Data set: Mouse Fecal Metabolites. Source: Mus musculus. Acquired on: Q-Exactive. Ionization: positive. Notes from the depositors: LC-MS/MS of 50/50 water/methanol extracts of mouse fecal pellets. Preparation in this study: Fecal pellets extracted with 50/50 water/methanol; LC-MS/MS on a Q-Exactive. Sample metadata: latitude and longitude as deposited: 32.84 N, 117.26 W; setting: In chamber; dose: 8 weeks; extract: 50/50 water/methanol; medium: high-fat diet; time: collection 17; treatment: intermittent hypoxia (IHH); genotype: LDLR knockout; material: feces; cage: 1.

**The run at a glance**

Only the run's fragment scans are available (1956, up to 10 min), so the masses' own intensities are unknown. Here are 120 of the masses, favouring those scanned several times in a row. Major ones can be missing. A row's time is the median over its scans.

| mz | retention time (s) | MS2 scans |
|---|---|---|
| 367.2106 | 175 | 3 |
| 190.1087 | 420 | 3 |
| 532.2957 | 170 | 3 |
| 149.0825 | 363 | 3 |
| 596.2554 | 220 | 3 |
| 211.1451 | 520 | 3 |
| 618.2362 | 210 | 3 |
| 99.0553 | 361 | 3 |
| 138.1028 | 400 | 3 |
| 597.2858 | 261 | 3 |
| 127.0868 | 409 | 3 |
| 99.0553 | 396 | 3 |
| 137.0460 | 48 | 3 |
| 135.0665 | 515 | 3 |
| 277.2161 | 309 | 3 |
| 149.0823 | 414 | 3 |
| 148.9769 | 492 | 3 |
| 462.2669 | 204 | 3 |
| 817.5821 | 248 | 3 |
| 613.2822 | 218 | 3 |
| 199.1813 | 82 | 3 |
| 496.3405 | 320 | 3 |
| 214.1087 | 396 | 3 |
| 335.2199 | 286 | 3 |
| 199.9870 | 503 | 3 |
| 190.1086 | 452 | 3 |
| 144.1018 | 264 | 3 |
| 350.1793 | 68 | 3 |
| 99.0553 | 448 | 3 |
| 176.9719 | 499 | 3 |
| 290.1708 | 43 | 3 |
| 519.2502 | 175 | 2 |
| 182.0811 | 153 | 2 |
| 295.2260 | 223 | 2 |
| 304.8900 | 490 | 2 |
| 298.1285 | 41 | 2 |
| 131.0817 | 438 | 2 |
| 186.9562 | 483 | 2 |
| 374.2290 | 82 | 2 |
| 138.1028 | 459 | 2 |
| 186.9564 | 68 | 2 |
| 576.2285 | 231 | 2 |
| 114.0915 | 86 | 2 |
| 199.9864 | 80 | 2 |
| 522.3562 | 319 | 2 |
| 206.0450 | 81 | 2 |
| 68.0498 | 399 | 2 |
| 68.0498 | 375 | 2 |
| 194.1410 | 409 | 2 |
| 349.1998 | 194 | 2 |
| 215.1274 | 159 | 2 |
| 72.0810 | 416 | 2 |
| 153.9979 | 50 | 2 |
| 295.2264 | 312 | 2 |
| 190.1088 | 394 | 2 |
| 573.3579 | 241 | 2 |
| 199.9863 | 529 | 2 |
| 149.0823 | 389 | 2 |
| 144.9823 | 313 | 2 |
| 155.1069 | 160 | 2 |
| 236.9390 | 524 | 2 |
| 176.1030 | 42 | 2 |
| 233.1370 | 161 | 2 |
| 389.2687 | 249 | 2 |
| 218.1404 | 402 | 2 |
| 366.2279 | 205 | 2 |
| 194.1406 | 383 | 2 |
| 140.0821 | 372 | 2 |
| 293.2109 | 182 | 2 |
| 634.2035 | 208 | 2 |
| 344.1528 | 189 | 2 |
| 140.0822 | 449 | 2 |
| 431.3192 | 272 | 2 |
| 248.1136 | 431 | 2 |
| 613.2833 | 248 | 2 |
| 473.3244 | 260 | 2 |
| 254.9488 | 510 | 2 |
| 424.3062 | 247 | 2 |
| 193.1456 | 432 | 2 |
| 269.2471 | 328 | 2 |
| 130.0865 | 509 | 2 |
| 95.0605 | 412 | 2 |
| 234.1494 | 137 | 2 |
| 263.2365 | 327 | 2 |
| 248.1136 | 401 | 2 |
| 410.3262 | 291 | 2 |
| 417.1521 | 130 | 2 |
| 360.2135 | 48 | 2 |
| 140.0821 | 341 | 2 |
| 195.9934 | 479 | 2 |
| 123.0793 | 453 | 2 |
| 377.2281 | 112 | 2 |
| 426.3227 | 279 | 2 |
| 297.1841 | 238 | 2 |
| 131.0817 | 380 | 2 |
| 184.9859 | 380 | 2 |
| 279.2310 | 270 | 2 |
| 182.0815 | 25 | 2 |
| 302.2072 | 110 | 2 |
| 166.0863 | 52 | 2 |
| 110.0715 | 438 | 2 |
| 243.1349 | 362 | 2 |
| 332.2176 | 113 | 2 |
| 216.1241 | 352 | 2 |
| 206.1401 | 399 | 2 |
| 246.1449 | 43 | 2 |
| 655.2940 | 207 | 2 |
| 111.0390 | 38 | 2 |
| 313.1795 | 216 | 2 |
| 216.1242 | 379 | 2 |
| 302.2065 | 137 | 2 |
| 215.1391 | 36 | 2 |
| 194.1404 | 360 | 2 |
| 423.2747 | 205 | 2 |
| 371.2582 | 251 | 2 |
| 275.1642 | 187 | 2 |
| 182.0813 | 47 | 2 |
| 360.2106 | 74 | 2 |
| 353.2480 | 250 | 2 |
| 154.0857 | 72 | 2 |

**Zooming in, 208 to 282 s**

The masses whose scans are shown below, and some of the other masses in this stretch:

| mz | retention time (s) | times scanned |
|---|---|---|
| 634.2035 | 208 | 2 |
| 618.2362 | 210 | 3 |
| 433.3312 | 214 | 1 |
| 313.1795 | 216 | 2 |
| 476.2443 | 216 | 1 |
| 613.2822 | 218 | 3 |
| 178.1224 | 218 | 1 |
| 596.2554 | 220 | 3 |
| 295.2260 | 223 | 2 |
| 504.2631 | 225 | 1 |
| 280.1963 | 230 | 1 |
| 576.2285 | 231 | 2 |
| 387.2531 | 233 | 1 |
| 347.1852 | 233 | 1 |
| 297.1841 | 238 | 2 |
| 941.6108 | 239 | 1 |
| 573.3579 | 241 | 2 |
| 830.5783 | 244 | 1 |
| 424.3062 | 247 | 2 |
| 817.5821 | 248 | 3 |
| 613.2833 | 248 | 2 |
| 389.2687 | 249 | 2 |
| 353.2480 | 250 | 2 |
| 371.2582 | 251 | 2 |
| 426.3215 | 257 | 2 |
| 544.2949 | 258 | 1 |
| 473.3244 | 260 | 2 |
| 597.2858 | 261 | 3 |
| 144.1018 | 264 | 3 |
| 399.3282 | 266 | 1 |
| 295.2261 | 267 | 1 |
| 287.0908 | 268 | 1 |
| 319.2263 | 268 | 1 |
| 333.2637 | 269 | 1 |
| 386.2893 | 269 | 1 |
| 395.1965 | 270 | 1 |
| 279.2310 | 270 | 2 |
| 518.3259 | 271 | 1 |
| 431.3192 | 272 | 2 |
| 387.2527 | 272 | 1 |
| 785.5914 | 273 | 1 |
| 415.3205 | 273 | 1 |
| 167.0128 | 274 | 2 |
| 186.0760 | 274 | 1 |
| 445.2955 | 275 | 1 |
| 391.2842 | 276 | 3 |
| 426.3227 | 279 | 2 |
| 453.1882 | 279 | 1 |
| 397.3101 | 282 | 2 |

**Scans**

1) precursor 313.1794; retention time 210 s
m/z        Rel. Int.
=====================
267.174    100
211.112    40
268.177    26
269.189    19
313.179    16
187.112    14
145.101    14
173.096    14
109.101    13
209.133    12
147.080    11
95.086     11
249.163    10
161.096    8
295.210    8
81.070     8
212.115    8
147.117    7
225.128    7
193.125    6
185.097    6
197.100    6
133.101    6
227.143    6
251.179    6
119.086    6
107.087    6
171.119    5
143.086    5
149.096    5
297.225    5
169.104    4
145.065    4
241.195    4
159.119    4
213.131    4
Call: The ion is C20H25O3+. Confidence 1.00.
Assigned peaks: 81.070: C6H9+ | 95.086: C7H11+ | 109.101: C8H13+ | 119.086: C9H11+ (C11H14O3 lost) | 133.101: C10H13+ (C10H12O3 lost) | 143.086: C11H11+ (C9H14O3 lost) | 145.065: C10H9O+ (C10H16O2 lost) | 145.101: C11H13+ (C9H12O3 lost) | 147.080: C10H11O+ (C10H14O2 lost) | 147.117: C11H15+ (C9H10O3 lost) | 149.096: C10H13O+ (C10H12O2 lost) | 161.096: C11H13O+ (C9H12O2 lost) | 173.096: C12H13O+ (C8H12O2 lost) | 185.097: C13H13O+ (C7H12O2 lost) | 187.112: C13H15O+ (C7H10O2 lost) | 209.133: C16H17+ (C4H8O3 lost) | 211.112: C15H15O+ (C5H10O2 lost) | 225.128: C16H17O+ (C4H8O2 lost) | 227.143: C16H19O+ (C4H6O2 lost) | 241.195: C18H25+ (C2O3 lost) | 249.163: C19H21+ (CH2O2 + H2O lost) | 251.179: C19H23+ (CH2O3 lost) | 267.174: C19H23O+ (CH2O2 lost) | 269.189: C19H25O+ (CO2 lost) | 313.179: C20H25O3+ precursor

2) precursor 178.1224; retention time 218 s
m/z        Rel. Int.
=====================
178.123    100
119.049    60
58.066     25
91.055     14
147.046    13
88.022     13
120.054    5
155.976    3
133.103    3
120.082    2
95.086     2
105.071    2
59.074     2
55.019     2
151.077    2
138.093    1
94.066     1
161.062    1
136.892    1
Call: The ion is C11H16NO+. Confidence 1.00.
Assigned peaks: 58.066: C3H8N+ (C8H8O lost) | 91.055: C7H7+ (C4H9NO lost) | 119.049: C8H7O+ (C3H9N lost) | 178.123: C11H16NO+ precursor
Candidates for C11H16NO [M]+, with the chance of each: (2-formylphenyl)methyl-trimethylazanium, C[N+](C)(C)Cc1ccccc1C=O 16% | trimethyl(phenacyl)azanium, C[N+](C)(C)CC(=O)c1ccccc1 9% | (3-formylphenyl)methyl-trimethylazanium, C[N+](C)(C)Cc1cccc(C=O)c1 6% | other 69%

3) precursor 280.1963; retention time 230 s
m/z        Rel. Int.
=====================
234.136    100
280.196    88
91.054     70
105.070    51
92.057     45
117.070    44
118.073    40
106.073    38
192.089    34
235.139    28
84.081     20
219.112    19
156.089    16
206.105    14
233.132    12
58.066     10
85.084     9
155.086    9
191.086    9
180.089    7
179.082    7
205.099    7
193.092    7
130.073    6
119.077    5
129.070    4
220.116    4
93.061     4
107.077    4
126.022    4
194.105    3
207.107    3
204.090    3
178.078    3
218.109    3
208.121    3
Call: By mass alone: 58.066 C3H8N+.

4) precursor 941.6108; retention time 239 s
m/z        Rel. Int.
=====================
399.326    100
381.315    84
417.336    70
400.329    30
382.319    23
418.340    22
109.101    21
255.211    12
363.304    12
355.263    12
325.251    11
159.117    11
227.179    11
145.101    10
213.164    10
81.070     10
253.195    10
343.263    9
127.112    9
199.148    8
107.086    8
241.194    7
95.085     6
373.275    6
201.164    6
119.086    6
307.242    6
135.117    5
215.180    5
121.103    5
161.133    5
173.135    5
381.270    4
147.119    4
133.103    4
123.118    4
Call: By mass alone: 161.133 C12H17+, 159.117 C12H15+, 145.101 C11H13+, 135.117 C10H15+, 119.086 C9H11+, 109.101 C8H13+, 107.086 C8H11+, 95.085 C7H11+, 81.070 C6H9+.

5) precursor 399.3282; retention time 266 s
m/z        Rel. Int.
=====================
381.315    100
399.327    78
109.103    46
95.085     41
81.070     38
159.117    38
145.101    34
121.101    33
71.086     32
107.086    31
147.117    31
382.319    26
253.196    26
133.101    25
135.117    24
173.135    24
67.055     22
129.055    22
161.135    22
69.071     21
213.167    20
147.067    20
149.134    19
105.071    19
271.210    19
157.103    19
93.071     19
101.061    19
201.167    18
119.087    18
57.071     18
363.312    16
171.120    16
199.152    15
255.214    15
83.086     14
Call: The ion is C27H43O2+. Confidence 1.00. Likely class: Steroids and steroid derivatives.
Assigned peaks: 57.071: C4H9+ | 67.055: C5H7+ | 69.071: C5H9+ | 71.086: C5H11+ | 81.070: C6H9+ | 83.086: C6H11+ | 93.071: C7H9+ | 95.085: C7H11+ | 101.061: C5H9O2+ | 107.086: C8H11+ | 121.101: C9H13+ | 133.101: C10H13+ | 135.117: C10H15+ | 145.101: C11H13+ | 147.117: C11H15+ | 159.117: C12H15+ | 253.196: C19H25+ (C8H18O2 lost) | 381.315: C27H41O+ (H2O lost) | 399.327: C27H43O2+ precursor

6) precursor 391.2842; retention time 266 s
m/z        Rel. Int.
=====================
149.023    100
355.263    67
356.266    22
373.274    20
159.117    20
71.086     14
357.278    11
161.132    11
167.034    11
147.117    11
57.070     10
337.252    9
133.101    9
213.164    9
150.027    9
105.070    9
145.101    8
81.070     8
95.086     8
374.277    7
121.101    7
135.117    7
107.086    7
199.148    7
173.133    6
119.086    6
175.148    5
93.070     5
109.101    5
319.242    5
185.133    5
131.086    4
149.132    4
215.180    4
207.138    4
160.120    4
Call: The ion is C24H39O4+. Confidence 1.00.
Assigned peaks: 57.070: C4H9+ | 71.086: C5H11+ | 81.070: C6H9+ | 93.070: C7H9+ | 95.086: C7H11+ | 105.070: C8H9+ | 107.086: C8H11+ | 109.101: C8H13+ | 119.086: C9H11+ | 121.101: C9H13+ | 131.086: C10H11+ | 133.101: C10H13+ | 135.117: C10H15+ | 145.101: C11H13+ | 147.117: C11H15+ | 149.023: C8H5O3+ | 149.132: C11H17+ | 159.117: C12H15+ | 161.132: C12H17+ | 167.034: C8H7O4+ | 173.133: C13H17+ | 175.148: C13H19+ | 185.133: C14H17+ | 199.148: C15H19+ (C9H20O4 lost) | 213.164: C16H21+ (C8H18O4 lost) | 319.242: C24H31+ | 337.252: C24H33O+ (3 H2O lost) | 355.263: C24H35O2+ (2 H2O lost) | 373.274: C24H37O3+ (H2O lost)

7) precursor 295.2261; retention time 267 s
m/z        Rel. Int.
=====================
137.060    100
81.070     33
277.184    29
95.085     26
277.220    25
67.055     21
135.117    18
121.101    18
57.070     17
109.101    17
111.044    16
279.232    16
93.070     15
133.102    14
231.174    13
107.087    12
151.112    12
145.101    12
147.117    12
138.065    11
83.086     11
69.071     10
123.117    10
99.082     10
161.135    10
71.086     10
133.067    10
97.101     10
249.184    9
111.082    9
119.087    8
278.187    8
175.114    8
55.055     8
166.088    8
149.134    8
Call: The ion is C18H31O3+. Confidence 1.00.
Assigned peaks: 55.055: C4H7+ | 57.070: C4H9+ | 67.055: C5H7+ | 69.071: C5H9+ | 71.086: C5H11+ | 81.070: C6H9+ | 83.086: C6H11+ | 93.070: C7H9+ | 95.085: C7H11+ | 97.101: C7H13+ (C11H18O3 lost) | 109.101: C8H13+ (C10H18O3 lost) | 111.044: C6H7O2+ (C12H24O lost) | 121.101: C9H13+ (C9H18O3 lost) | 123.117: C9H15+ (C9H16O3 lost) | 133.102: C10H13+ (C8H18O3 lost) | 135.117: C10H15+ (C8H16O3 lost) | 137.060: C8H9O2+ (C10H22O lost) | 145.101: C11H13+ | 147.117: C11H15+ (C7H16O3 lost) | 151.112: C10H15O+ (C8H16O2 lost) | 231.174: C16H23O+ | 249.184: C16H25O2+ (C2H6O lost)

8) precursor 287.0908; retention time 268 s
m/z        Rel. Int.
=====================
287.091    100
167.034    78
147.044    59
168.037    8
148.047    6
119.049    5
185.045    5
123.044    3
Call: Putatively Sakuranetin (C16H14O5, [M+H]+): c1(O)ccc(C2CC(=O)c3c(O)cc(OC)cc3O2)cc1.
Assigned peaks: 119.049: C8H7O+ (C8H8O4 lost) | 123.044: C7H7O2+ (C9H8O3 lost) | 147.044: C9H7O2+ (C7H8O3 lost) | 167.034: C8H7O4+ (C8H8O lost) | 287.091: C16H15O5+ precursor

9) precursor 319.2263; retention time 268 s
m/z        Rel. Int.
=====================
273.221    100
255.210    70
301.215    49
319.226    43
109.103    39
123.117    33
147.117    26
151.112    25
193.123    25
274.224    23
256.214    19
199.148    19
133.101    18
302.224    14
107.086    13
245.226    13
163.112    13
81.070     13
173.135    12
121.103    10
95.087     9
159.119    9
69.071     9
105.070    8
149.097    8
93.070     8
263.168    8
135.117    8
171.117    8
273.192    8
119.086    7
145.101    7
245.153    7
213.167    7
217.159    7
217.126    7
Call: The ion is C20H31O3+. Confidence 1.00.
Assigned peaks: 69.071: C5H9+ | 81.070: C6H9+ | 93.070: C7H9+ | 95.087: C7H11+ | 105.070: C8H9+ | 107.086: C8H11+ | 119.086: C9H11+ | 123.117: C9H15+ (C11H16O3 lost) | 133.101: C10H13+ (C10H18O3 lost) | 135.117: C10H15+ (C10H16O3 lost) | 145.101: C11H13+ (C9H18O3 lost) | 147.117: C11H15+ (C9H16O3 lost) | 149.097: C10H13O+ (C10H18O2 lost) | 151.112: C10H15O+ (C10H16O2 lost) | 163.112: C11H15O+ (C9H16O2 lost) | 171.117: C13H15+ (C7H16O3 lost) | 193.123: C12H17O2+ (C8H14O lost) | 199.148: C15H19+ (C5H12O3 lost) | 217.159: C15H21O+ (C5H10O2 lost) | 245.153: C16H21O2+ (C4H10O lost) | 245.226: C18H29+ (C2H2O3 lost) | 255.210: C19H27+ (CH2O2 + H2O lost) | 273.221: C19H29O+ (CH2O2 lost) | 301.215: C20H29O2+ (H2O lost) | 302.224: C20H30O2+• | 319.226: C20H31O3+ precursor

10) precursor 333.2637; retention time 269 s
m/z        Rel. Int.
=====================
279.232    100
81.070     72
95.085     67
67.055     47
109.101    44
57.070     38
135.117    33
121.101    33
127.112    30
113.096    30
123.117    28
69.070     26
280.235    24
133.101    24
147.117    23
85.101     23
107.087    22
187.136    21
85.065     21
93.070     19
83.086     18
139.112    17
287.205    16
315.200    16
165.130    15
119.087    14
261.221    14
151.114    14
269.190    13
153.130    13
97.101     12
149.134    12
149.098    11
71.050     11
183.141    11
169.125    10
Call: C18H37O5+; most likely C18H36O5 as [M+H]+. No structure assigned. Confidence 0.95.
Assigned peaks: 57.070: C4H9+ | 67.055: C5H7+ | 69.070: C5H9+ | 71.050: C4H7O+ | 81.070: C6H9+ | 83.086: C6H11+ | 85.065: C5H9O+ | 85.101: C6H13+ | 93.070: C7H9+ | 95.085: C7H11+ | 97.101: C7H13+ | 109.101: C8H13+ | 113.096: C7H13O+ | 121.101: C9H13+ | 123.117: C9H15+ | 127.112: C8H15O+ | 133.101: C10H13+ | 135.117: C10H15+ | 139.112: C9H15O+ | 147.117: C11H15+ | 261.221: C18H29O+ | 279.232: C18H31O2+ (3 H2O lost)
Candidates for C18H36O5 [M+H]+, with the chance of each: CCCCCC(O)C(O)CC(O)CCCCCCCCC(=O)O (in silico) 5% | 9,10,13-trihydroxystearic acid, CCCCCC(O)CCC(O)C(O)CCCCCCCC(=O)O 4% | 9,12,13-trihydroxyoctadecanoic acid, CCCCCC(O)C(O)CCC(O)CCCCCCCC(=O)O (in silico) 3% | other 88%

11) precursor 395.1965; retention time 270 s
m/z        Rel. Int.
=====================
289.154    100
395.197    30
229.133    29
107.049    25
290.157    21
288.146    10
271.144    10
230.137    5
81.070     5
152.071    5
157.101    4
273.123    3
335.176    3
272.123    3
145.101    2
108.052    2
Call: C23H27N2O4+; most likely C23H26N2O4 as [M+H]+. No structure assigned. Confidence 0.97.
Assigned peaks: 81.070: C6H9+ | 107.049: C7H7O+ | 152.071: C8H10NO2+ | 157.101: C12H13+ | 229.133: C14H17N2O+ (C9H10O3 lost) | 271.144: C16H19N2O2+ (C7H8O2 lost) | 289.154: C16H21N2O3+ (C7H6O lost) | 395.197: C23H27N2O4+ precursor

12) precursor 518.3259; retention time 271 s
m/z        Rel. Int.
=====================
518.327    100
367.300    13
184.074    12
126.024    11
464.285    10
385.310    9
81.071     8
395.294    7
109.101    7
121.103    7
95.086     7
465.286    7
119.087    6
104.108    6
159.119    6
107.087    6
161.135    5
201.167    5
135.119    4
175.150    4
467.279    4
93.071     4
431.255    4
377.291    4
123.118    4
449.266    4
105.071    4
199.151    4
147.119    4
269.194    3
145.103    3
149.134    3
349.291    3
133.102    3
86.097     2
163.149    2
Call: LPC 18:3, C26H48NO7P, [M+H]+; lysophosphatidylcholine by its class-specific fragments.
Assigned peaks: 81.071: C6H9+ | 86.097: C5H12N+ | 93.071: C7H9+ | 95.086: C7H11+ | 105.071: C8H9+ | 109.101: C8H13+ | 133.102: C10H13+ | 184.074: C5H15NO4P+ | 395.294: C20H44O5P+ (C6H5NO2 lost) | 431.255: C22H40O6P+ (C4H9NO lost) | 449.266: C22H42O7P+ (C4H7N lost) | 467.279: C25H42NO5P+• | 518.327: C26H49NO7P+ precursor

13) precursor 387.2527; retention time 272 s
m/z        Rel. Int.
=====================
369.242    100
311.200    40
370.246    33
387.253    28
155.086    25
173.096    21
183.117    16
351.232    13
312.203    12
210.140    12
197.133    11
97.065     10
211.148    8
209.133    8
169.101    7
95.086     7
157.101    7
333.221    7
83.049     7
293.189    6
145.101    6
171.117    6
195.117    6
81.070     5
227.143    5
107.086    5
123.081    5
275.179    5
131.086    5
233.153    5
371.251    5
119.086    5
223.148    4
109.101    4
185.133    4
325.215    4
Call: The ion is C24H35O4+. Confidence 1.00.
Assigned peaks: 81.070: C6H9+ | 83.049: C5H7O+ | 95.086: C7H11+ | 97.065: C6H9O+ | 107.086: C8H11+ | 109.101: C8H13+ | 119.086: C9H11+ | 123.081: C8H11O+ | 131.086: C10H11+ | 145.101: C11H13+ | 155.086: C12H11+ | 157.101: C12H13+ | 169.101: C13H13+ | 171.117: C13H15+ | 173.096: C12H13O+ | 183.117: C14H15+ | 185.133: C14H17+ | 195.117: C15H15+ (C9H20O4 lost) | 197.133: C15H17+ (C9H18O4 lost) | 209.133: C16H17+ (C8H18O4 lost) | 210.140: C16H18+• | 211.148: C16H19+ (C8H16O4 lost) | 223.148: C17H19+ (C7H16O4 lost) | 227.143: C16H19O+ (C8H16O3 lost) | 233.153: C15H21O2+ (C9H14O2 lost) | 275.179: C21H23+ | 293.189: C21H25O+ | 311.200: C21H27O2+ (C3H8O2 lost) | 325.215: C22H29O2+ (C2H6O2 lost) | 333.221: C24H29O+ (3 H2O lost) | 351.232: C24H31O2+ (2 H2O lost) | 369.242: C24H33O3+ (H2O lost) | 387.253: C24H35O4+ precursor
Candidates, with the chance of each: 12alpha-hydroxy-3-oxochola-4,6-dien-24-oate, CC(CCC(=O)O)C1CCC2C3C=CC4=CC(=O)CCC4(C)C3CC(O)C12C as [M+H]+ 30% | 7alpha,12alpha-dihydroxy-3-oxochol-4-en-24-oate, CC(CCC(=O)O)C1CCC2C3C(O)CC4=CC(=O)CCC4(C)C3CC(O)C12C as [M+H-H2O]+ 5% | other 65%

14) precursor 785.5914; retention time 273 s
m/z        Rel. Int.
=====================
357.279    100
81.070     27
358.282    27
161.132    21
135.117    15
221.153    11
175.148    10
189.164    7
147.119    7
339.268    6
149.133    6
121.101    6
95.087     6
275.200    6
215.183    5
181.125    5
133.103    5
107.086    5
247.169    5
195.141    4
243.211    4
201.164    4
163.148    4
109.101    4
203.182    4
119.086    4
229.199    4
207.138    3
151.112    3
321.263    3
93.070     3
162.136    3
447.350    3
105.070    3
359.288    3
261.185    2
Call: The ion is C48H81O8+. Confidence 1.00.
Assigned peaks: 81.070: C6H9+ | 95.087: C7H11+ | 107.086: C8H11+ | 121.101: C9H13+ | 135.117: C10H15+ | 149.133: C11H17+ | 161.132: C12H17+ | 163.148: C12H19+ | 175.148: C13H19+ | 189.164: C14H21+ | 201.164: C15H21+ | 221.153: C14H21O2+ | 243.211: C18H27+ | 247.169: C16H23O2+ | 275.200: C18H27O2+ | 339.268: C24H35O+ | 357.279: C24H37O2+

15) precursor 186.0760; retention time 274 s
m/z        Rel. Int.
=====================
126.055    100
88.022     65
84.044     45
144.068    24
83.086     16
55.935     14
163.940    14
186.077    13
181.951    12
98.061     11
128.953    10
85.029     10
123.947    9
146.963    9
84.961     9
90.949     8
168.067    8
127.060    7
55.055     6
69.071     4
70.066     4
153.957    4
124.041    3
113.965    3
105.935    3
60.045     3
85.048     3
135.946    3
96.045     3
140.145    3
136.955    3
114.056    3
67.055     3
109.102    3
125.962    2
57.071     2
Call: The ion is C8H12NO4+. Confidence 0.95.
Assigned peaks: 55.055: C4H7+ (C4H5NO4 lost) | 83.086: C6H11+ (C2HNO4 lost) | 84.044: C4H6NO+ (C4H6O3 lost) | 85.029: C4H5O2+ (C4H7NO2 lost) | 98.061: C5H8NO+ (C3H4O3 lost) | 126.055: C6H8NO2+ (C2H4O2 lost) | 186.077: C8H12NO4+ precursor

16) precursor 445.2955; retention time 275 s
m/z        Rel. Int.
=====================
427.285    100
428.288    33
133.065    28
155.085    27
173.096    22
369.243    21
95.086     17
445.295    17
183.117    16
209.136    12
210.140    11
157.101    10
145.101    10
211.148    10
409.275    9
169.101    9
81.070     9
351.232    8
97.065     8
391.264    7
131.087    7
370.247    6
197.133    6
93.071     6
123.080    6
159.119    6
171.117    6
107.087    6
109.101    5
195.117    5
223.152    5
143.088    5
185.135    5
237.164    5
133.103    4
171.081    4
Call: The ion is C27H41O5+. Confidence 1.00. Likely class: Steroids and steroid derivatives.
Assigned peaks: 81.070: C6H9+ | 93.071: C7H9+ | 95.086: C7H11+ | 97.065: C6H9O+ | 109.101: C8H13+ | 123.080: C8H11O+ | 133.065: C9H9O+ | 145.101: C11H13+ | 155.085: C12H11+ | 157.101: C12H13+ | 169.101: C13H13+ | 171.081: C12H11O+ | 171.117: C13H15+ | 173.096: C12H13O+ | 183.117: C14H15+ | 195.117: C15H15+ | 197.133: C15H17+ | 210.140: C16H18+• | 211.148: C16H19+ | 237.164: C18H21+ | 351.232: C24H31O2+ | 369.243: C24H33O3+ (C3H8O2 lost) | 391.264: C27H35O2+ (3 H2O lost) | 409.275: C27H37O3+ (2 H2O lost) | 427.285: C27H39O4+ (H2O lost) | 445.295: C27H41O5+ precursor

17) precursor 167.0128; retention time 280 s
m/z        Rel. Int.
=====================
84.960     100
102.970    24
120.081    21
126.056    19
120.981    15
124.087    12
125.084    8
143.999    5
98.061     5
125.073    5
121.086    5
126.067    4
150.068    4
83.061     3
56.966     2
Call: Reads as calcium adduct ion (CaC5H7N2O2+). A better scan would help confirm this. Confidence 0.84.

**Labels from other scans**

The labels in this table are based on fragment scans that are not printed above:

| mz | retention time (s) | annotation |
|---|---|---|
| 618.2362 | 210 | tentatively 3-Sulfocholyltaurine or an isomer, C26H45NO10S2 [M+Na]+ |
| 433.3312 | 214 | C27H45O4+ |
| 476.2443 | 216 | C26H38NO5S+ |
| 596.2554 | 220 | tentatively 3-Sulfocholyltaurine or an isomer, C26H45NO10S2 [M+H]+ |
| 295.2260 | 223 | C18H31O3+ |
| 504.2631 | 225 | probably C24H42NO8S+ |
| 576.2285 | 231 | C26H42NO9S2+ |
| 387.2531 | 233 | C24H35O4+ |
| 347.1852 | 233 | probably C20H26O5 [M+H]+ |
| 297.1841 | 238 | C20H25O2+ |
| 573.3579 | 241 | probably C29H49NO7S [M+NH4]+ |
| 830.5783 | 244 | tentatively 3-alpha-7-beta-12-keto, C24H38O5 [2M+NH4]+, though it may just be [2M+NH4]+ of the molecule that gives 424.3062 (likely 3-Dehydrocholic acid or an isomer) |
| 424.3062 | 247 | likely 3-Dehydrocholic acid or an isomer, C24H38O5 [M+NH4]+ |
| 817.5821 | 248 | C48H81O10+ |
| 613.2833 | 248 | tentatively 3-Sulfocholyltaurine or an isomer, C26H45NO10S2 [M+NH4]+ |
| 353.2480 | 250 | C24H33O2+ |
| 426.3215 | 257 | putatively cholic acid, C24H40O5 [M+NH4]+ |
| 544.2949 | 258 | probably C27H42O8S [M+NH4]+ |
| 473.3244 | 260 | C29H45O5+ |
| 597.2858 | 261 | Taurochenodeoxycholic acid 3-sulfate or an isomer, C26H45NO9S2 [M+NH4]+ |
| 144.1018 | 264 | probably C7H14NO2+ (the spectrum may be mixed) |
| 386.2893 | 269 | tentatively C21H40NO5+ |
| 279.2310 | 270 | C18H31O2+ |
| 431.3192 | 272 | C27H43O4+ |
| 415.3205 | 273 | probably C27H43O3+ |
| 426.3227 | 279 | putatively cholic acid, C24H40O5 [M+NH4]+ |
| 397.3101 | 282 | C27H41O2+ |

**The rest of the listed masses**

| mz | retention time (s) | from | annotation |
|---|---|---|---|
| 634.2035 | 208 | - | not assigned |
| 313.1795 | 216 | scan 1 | C20H25O3+ |
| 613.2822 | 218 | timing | probably [M+NH4]+ of the molecule that gives 596.2554 (tentatively 3-Sulfocholyltaurine or an isomer) |
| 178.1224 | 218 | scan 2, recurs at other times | C11H16NO+ (perhaps background, or a peak's tail) |
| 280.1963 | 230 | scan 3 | not assigned |
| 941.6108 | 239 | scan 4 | not assigned |
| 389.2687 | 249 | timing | probably [M+H-H2O]+ of the molecule that gives 424.3062 (likely 3-Dehydrocholic acid or an isomer) |
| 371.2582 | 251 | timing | probably [M+H-2H2O]+ of the molecule that gives 424.3062 (likely 3-Dehydrocholic acid or an isomer) |
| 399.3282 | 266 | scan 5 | C27H43O2+ |
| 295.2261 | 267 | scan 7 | C18H31O3+ |
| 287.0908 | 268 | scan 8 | putatively Sakuranetin, C16H14O5 [M+H]+ |
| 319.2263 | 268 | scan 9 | C20H31O3+ |
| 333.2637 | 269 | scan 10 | probably C18H36O5 [M+H]+ |
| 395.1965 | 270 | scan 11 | probably C23H26N2O4 [M+H]+ |
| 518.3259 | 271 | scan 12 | LPC 18:3, C26H48NO7P [M+H]+ |
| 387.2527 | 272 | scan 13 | C24H35O4+ |
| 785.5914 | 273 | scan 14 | C48H81O8+ |
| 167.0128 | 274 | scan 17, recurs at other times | probably a calcium adduct ion (perhaps background, or a peak's tail) |
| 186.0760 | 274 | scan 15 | C8H12NO4+ |
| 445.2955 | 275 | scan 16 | C27H41O5+ |
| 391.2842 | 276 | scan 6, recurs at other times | C24H39O4+ (perhaps background, or a peak's tail) |
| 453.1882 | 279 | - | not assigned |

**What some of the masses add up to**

- At 220 s, 2 masses probably come from one molecule, tentatively 3-Sulfocholyltaurine or an isomer (C26H45NO10S2): 596.2554 [M+H]+ and 613.2822 [M+NH4]+.
- At 247 s, 3 masses probably come from one molecule, likely 3-Dehydrocholic acid or an isomer (C24H38O5): 424.3062 [M+NH4]+, 389.2687 [M+H-H2O]+ and 371.2582 [M+H-2H2O]+.